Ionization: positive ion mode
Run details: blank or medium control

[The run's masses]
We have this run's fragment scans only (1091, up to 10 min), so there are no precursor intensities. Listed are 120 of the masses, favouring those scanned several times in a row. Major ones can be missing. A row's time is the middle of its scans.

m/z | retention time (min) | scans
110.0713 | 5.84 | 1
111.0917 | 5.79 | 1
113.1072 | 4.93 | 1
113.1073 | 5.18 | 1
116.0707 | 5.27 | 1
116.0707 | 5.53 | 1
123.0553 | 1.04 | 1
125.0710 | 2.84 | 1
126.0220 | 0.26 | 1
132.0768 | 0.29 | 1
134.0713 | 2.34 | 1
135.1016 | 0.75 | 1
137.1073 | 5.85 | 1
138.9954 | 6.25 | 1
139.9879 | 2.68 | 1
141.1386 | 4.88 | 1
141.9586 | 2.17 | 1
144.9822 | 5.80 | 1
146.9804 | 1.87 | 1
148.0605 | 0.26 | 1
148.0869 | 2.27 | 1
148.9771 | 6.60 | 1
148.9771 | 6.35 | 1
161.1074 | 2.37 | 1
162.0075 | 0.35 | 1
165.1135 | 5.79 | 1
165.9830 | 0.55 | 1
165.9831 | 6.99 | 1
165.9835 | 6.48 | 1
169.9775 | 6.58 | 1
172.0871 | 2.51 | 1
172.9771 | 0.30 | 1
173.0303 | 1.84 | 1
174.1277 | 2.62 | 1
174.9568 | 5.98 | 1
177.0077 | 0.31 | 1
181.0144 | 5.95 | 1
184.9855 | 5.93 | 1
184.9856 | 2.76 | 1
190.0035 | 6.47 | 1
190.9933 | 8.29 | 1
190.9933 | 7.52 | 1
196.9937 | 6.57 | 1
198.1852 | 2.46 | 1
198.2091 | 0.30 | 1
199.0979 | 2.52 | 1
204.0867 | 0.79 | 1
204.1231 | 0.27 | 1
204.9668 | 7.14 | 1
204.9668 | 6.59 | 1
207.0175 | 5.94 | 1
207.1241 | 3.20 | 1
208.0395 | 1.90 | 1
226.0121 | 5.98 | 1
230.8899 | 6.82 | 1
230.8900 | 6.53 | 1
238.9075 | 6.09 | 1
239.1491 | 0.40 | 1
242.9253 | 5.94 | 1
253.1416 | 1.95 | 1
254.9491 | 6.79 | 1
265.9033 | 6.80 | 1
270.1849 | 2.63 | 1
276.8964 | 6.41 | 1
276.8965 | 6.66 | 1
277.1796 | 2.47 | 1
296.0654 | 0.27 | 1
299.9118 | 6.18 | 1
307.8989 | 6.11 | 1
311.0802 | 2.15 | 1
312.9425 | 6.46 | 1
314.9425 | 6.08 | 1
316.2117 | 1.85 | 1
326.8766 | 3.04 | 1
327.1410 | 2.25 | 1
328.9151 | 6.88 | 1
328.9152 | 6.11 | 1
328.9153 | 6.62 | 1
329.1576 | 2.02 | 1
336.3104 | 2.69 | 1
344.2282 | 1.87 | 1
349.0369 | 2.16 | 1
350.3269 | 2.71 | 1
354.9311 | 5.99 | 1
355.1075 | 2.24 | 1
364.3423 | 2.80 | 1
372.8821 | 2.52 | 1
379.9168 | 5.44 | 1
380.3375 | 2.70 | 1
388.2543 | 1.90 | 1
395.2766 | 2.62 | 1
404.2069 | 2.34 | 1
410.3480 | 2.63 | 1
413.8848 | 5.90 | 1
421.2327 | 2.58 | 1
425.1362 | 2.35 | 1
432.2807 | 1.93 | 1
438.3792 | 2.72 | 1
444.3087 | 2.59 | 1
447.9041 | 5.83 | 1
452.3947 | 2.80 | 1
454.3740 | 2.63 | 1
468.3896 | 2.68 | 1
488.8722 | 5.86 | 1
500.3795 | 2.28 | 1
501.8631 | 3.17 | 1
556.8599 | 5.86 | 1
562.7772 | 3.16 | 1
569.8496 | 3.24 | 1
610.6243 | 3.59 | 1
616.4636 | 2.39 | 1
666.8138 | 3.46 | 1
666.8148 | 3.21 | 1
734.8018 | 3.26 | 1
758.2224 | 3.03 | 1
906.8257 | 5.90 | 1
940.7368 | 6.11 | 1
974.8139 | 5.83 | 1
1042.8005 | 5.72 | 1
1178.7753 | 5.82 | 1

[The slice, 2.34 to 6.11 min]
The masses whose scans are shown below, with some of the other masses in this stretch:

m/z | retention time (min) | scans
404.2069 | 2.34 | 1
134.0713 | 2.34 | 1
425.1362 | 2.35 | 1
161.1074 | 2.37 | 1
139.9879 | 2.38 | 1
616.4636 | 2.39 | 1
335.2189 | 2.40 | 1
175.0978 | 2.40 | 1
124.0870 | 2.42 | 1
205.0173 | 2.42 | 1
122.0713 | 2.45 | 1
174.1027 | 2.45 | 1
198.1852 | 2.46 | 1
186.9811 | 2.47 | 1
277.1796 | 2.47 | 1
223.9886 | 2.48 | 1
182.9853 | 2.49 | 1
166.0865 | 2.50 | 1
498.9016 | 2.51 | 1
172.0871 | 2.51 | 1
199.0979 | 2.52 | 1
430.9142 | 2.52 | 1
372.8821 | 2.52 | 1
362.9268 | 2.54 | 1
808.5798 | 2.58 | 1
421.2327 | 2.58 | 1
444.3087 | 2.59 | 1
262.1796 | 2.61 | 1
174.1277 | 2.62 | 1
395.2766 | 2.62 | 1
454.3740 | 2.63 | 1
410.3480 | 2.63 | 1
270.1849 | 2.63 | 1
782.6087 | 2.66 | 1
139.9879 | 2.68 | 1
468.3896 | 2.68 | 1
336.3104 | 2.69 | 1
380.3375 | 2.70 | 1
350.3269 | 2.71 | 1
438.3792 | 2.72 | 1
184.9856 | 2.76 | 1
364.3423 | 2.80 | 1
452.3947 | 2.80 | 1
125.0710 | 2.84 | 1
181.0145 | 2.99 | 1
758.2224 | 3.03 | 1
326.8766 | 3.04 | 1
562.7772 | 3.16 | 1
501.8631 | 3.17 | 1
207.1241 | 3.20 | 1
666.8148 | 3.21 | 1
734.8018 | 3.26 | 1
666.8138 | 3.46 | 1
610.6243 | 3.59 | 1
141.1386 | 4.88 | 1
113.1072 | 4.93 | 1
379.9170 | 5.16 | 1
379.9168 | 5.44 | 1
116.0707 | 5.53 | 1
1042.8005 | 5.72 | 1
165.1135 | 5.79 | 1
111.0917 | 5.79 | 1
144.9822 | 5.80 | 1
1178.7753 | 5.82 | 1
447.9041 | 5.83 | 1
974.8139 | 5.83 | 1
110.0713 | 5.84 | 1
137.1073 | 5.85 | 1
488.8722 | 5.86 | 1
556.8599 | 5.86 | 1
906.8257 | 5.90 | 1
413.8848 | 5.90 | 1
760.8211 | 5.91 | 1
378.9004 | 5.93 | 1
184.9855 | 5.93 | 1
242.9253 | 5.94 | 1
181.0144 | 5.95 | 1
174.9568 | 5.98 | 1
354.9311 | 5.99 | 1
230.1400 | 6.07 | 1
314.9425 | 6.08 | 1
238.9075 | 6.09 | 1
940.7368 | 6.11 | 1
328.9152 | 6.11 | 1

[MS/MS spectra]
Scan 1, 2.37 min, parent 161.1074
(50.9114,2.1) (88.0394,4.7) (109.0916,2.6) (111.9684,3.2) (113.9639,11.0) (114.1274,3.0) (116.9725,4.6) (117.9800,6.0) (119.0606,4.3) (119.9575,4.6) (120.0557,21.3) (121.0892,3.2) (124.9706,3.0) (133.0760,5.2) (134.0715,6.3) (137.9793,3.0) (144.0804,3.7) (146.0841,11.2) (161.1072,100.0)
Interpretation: Mass differences fit NH3 to 144.0804, C2H4 to 133.0760, C3H6 to 119.0606. No formula scored well. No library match.

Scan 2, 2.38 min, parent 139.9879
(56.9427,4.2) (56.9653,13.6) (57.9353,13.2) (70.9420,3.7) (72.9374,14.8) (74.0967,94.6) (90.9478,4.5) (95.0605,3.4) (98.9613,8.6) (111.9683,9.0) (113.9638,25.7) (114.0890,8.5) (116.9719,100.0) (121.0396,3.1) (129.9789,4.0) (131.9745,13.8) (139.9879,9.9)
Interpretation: Likely inorganic or metal-containing ion.

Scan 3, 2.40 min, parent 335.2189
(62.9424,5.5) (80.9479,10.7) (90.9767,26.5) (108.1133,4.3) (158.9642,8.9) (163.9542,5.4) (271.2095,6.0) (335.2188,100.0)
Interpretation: Best ion formula, uncertain: C18H32NaO4+. This scan alone may not settle the call.

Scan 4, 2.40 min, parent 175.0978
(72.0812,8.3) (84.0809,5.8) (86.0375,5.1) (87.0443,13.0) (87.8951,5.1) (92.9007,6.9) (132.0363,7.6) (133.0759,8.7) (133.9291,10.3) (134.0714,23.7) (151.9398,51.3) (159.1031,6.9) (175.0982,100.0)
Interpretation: Best ion formula, uncertain: C9H11N4+. This scan alone may not settle the call.

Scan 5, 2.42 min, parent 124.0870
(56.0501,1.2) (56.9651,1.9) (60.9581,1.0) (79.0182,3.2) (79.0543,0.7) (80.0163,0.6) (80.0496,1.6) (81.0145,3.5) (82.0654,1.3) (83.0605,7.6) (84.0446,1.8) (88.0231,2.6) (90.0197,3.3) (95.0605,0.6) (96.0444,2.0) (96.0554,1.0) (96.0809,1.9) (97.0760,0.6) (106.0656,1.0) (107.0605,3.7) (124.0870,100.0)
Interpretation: Mass differences fit NH3 to 107.0605, C2H4 to 96.0554. Assigned ions: 107.0605 C6H7N2+, 83.0605 C4H7N2+. The ion is C6H10N3+.

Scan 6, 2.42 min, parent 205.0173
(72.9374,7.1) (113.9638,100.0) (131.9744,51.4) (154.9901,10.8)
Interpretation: Likely inorganic or metal-containing ion.

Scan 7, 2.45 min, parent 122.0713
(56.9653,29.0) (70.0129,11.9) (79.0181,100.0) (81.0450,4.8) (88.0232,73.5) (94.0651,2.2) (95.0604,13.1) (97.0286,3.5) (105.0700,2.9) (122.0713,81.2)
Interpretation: Mass differences fit HCN to 95.0604. Best ion formula, uncertain: C6H8N3+. Possibly formed in the source. Much of the strong signal is not assigned to this ion.

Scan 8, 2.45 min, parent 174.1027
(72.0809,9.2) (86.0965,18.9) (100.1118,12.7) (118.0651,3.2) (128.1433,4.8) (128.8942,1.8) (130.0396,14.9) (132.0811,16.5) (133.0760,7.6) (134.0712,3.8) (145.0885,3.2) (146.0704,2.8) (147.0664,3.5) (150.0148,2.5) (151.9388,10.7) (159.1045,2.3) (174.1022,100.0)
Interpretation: Mass differences fit C2H4 to 146.0704. Best ion formula, uncertain: C10H12N3+.

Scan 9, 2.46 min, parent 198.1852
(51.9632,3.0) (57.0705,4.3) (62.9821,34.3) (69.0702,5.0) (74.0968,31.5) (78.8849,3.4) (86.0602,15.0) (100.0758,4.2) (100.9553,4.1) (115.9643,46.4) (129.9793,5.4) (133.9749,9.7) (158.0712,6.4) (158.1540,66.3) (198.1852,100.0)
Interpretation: Fragment formulas: 158.1540 C9H20NO+, 100.0758 C5H10NO+, 86.0602 C4H8NO+, 74.0968 C4H12N+, 69.0702 C5H9+, 57.0705 C4H9+. C12H24NO+; most likely C12H23NO as [M+H]+. No structure assigned.

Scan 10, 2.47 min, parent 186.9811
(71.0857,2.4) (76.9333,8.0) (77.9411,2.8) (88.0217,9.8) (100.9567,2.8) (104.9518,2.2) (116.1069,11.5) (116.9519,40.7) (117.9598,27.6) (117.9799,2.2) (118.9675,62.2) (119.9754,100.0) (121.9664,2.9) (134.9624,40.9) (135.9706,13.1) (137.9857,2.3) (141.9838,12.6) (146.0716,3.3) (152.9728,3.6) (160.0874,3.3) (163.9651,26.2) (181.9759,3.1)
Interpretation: Likely inorganic or metal-containing ion.

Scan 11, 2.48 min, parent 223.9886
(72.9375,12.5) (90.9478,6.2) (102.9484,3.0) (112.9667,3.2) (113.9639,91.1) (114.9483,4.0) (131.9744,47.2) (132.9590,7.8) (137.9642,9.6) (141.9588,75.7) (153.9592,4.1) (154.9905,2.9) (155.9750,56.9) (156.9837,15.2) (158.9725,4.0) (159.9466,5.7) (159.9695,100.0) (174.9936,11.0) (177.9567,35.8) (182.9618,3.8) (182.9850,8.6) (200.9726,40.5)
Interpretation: Likely inorganic or metal-containing ion.

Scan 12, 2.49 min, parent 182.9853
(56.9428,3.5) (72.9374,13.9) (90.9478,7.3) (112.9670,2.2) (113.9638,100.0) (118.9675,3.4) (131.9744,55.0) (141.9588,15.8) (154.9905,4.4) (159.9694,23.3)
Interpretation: Likely inorganic or metal-containing ion.

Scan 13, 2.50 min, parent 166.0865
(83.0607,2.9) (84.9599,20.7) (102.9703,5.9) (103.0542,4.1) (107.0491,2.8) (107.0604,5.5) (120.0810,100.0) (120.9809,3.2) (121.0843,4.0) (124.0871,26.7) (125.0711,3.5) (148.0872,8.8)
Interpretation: Mass differences fit CH2O2 to 120.0810. Peaks explained: 120.0810 C8H10N+, 103.0542 C8H7+. Tentatively Phenylalanine, NC(Cc1ccccc1)C(=O)O or a related isomer (C9H11NO2, [M+H]+). Likely class: Carboxylic acids and derivatives.
Candidates for C9H11NO2 [M+H]+, with the chance of each:
  Phenylalanine, NC(Cc1ccccc1)C(=O)O, p=0.45
  none of these, p=0.55

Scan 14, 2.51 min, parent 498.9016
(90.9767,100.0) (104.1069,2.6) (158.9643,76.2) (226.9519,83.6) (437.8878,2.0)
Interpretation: Likely salt cluster ion.

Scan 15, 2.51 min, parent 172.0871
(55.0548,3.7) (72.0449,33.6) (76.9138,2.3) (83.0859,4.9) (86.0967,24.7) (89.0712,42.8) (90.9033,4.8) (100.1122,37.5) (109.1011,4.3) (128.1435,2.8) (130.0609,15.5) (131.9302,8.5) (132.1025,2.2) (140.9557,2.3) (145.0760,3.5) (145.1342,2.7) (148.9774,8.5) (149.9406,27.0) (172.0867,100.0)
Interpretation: No formula scored well. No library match.

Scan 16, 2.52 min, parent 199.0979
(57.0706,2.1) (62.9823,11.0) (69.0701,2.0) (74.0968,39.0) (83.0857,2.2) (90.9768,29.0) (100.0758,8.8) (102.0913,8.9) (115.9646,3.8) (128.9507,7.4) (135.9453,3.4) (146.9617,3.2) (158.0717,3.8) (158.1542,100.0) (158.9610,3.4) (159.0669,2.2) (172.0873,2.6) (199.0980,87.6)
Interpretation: No formula scored well. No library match.

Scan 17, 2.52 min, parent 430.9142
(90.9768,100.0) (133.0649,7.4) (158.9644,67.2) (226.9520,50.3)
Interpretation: Likely salt cluster ion.

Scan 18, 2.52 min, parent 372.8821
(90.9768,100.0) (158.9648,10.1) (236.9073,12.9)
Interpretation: Likely inorganic or metal-containing ion.

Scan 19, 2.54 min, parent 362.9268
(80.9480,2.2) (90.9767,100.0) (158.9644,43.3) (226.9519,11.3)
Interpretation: Likely salt cluster ion.

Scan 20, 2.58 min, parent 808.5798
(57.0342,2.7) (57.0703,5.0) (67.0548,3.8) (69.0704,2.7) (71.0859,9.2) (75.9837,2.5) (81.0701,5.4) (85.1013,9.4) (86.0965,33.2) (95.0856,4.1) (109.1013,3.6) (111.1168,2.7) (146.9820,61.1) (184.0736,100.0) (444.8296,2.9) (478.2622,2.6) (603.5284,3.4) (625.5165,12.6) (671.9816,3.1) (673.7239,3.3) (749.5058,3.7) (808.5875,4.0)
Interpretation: Fragments: 146.9820 C2H5NaO4P+, 86.0965 C5H12N+. Best ion formula, uncertain: C44H84NNaO8P+.

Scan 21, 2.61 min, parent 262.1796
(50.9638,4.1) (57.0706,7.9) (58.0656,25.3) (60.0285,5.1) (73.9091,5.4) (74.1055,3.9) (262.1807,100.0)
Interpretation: The ion is C16H24NO2+.

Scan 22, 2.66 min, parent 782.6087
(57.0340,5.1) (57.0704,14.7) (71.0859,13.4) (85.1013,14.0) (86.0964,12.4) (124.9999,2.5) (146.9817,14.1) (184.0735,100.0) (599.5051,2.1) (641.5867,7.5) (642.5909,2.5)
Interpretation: No formula scored well. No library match.

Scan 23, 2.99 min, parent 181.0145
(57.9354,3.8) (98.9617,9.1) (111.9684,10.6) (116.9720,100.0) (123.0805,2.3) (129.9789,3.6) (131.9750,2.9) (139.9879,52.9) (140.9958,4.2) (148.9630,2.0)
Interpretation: Likely inorganic or metal-containing ion.

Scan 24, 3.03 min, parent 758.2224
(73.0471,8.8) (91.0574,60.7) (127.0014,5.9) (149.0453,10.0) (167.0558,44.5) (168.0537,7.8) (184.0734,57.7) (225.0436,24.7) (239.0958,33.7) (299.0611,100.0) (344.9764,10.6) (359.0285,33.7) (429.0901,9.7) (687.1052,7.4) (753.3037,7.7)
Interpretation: Likely siloxane background ion.

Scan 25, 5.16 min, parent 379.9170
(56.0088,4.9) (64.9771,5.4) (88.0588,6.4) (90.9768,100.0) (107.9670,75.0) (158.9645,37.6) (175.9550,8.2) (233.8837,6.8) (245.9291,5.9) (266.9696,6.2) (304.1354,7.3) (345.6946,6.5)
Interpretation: Likely inorganic or metal-containing ion.

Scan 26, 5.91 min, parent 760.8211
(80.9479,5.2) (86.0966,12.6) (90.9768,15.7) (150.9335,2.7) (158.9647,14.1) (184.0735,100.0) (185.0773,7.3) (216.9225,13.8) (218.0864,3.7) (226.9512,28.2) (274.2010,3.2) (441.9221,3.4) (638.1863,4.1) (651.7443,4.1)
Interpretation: Probably not a sample metabolite as such: salt cluster ion, C10H10O20ClNa12+.

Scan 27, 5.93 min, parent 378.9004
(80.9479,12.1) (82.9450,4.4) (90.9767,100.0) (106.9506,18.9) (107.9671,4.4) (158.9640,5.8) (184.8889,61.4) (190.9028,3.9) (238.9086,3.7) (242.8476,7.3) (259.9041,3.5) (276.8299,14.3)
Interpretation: Likely inorganic or metal-containing ion.

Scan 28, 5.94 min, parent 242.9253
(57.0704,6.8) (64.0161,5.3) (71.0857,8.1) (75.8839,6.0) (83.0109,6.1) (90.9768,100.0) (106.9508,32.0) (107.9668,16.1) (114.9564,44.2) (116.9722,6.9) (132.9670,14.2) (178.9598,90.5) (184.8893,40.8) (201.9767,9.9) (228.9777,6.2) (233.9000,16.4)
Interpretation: Likely inorganic or metal-containing ion.

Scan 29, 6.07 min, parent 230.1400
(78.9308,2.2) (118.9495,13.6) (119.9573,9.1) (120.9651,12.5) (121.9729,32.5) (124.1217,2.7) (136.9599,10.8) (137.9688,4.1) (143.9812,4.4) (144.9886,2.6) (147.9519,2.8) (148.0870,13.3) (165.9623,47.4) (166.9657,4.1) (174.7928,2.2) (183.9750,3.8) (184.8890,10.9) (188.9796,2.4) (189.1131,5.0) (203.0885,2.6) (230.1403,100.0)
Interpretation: Best ion formula, uncertain: C12H16N5+. The call may need more than this one scan. Much of the strong signal is not assigned to this ion.

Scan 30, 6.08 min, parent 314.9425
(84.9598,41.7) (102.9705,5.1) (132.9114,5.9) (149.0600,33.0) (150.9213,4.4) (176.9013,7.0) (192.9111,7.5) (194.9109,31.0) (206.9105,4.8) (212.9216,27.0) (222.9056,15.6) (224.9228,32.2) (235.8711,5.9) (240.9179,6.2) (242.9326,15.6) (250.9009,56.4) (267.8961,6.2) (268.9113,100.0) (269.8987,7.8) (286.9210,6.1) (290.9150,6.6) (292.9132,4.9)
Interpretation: Likely inorganic or metal-containing ion.

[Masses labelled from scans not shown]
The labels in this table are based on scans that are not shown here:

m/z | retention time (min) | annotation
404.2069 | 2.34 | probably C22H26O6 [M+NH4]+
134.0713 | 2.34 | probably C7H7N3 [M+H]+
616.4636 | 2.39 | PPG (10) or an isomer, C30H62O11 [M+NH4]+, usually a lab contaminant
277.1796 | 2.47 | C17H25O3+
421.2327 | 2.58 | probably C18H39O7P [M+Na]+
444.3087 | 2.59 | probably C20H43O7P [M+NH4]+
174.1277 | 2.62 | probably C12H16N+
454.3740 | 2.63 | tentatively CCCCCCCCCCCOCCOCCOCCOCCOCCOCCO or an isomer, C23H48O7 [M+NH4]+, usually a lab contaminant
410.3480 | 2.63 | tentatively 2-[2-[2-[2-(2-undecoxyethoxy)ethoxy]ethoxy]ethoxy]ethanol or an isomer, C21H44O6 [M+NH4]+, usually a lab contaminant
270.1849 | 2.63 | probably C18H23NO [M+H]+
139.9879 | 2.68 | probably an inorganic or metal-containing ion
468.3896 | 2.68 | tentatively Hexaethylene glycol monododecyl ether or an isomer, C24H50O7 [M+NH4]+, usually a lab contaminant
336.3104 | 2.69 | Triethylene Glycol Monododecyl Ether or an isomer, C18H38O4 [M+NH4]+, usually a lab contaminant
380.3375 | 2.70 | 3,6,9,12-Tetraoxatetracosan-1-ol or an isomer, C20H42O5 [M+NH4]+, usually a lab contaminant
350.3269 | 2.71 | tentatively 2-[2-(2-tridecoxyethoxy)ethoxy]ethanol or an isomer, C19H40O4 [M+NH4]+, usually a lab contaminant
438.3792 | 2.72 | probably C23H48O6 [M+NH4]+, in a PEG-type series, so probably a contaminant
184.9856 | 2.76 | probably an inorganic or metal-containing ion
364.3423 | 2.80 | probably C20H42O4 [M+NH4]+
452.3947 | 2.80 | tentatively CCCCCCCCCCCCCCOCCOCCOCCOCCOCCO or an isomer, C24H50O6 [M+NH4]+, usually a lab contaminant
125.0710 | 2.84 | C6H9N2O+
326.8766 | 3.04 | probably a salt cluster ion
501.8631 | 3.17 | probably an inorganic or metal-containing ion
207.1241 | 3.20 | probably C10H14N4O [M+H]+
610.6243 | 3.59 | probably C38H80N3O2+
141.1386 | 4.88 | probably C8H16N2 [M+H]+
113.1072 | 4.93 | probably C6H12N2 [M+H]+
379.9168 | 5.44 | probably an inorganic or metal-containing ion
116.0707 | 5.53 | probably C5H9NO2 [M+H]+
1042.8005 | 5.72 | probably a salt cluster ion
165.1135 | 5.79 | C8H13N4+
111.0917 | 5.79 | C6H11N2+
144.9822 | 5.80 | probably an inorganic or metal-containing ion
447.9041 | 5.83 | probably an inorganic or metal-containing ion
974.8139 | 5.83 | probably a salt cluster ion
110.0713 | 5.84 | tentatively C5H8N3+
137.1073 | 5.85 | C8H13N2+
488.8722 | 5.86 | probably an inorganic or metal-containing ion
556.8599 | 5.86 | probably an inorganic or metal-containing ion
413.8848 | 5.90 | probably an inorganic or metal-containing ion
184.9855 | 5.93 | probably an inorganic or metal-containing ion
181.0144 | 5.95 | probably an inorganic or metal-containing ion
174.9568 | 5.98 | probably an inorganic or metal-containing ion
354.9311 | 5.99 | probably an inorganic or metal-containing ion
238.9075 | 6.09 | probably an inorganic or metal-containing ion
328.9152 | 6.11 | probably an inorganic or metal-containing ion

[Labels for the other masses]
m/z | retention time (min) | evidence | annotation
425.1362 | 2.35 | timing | probably [M+K]+ of the molecule that gives 404.2069 (C22H26O6)
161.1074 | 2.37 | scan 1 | not assigned
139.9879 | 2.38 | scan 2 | probably an inorganic or metal-containing ion
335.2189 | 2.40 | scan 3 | tentatively C18H32NaO4+
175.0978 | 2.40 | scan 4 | tentatively C9H11N4+
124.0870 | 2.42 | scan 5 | probably C6H10N3+
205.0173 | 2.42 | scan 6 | probably an inorganic or metal-containing ion
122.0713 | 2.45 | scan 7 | tentatively C6H8N3+ (the spectrum may be mixed)
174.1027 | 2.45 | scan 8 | tentatively C10H12N3+
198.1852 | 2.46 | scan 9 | probably C12H23NO [M+H]+
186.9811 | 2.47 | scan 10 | probably an inorganic or metal-containing ion
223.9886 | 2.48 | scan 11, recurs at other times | probably an inorganic or metal-containing ion (perhaps background, or a peak's tail)
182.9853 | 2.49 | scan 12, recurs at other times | probably an inorganic or metal-containing ion (perhaps background, or a peak's tail)
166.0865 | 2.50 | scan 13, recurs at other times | tentatively Phenylalanine or an isomer, C9H11NO2 [M+H]+ (perhaps background, or a peak's tail)
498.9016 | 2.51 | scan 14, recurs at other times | probably a salt cluster ion (perhaps background, or a peak's tail)
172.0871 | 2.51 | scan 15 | not assigned
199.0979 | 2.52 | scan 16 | not assigned
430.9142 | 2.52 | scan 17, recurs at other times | probably a salt cluster ion (perhaps background, or a peak's tail)
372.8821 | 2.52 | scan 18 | probably an inorganic or metal-containing ion
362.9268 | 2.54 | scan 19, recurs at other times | probably a salt cluster ion (perhaps background, or a peak's tail)
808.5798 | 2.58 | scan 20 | tentatively C44H84NNaO8P+
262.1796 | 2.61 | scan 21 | C16H24NO2+
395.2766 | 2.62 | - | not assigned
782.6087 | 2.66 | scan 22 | not assigned
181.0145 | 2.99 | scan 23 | probably an inorganic or metal-containing ion
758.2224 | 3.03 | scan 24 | probably a siloxane background ion
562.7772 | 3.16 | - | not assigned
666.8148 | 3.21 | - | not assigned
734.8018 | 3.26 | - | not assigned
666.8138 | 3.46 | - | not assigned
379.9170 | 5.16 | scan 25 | probably an inorganic or metal-containing ion
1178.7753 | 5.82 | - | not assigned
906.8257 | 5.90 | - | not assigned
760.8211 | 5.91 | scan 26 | probably a salt cluster ion
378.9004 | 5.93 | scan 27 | probably an inorganic or metal-containing ion
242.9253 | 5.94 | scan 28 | probably an inorganic or metal-containing ion
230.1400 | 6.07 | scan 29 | tentatively C12H16N5+ (the spectrum may be mixed)
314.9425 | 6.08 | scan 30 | probably an inorganic or metal-containing ion
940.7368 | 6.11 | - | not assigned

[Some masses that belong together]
- At 2.34 min, 2 masses probably come from one molecule, C22H26O6: 404.2069 [M+NH4]+ and 425.1362 [M+K]+.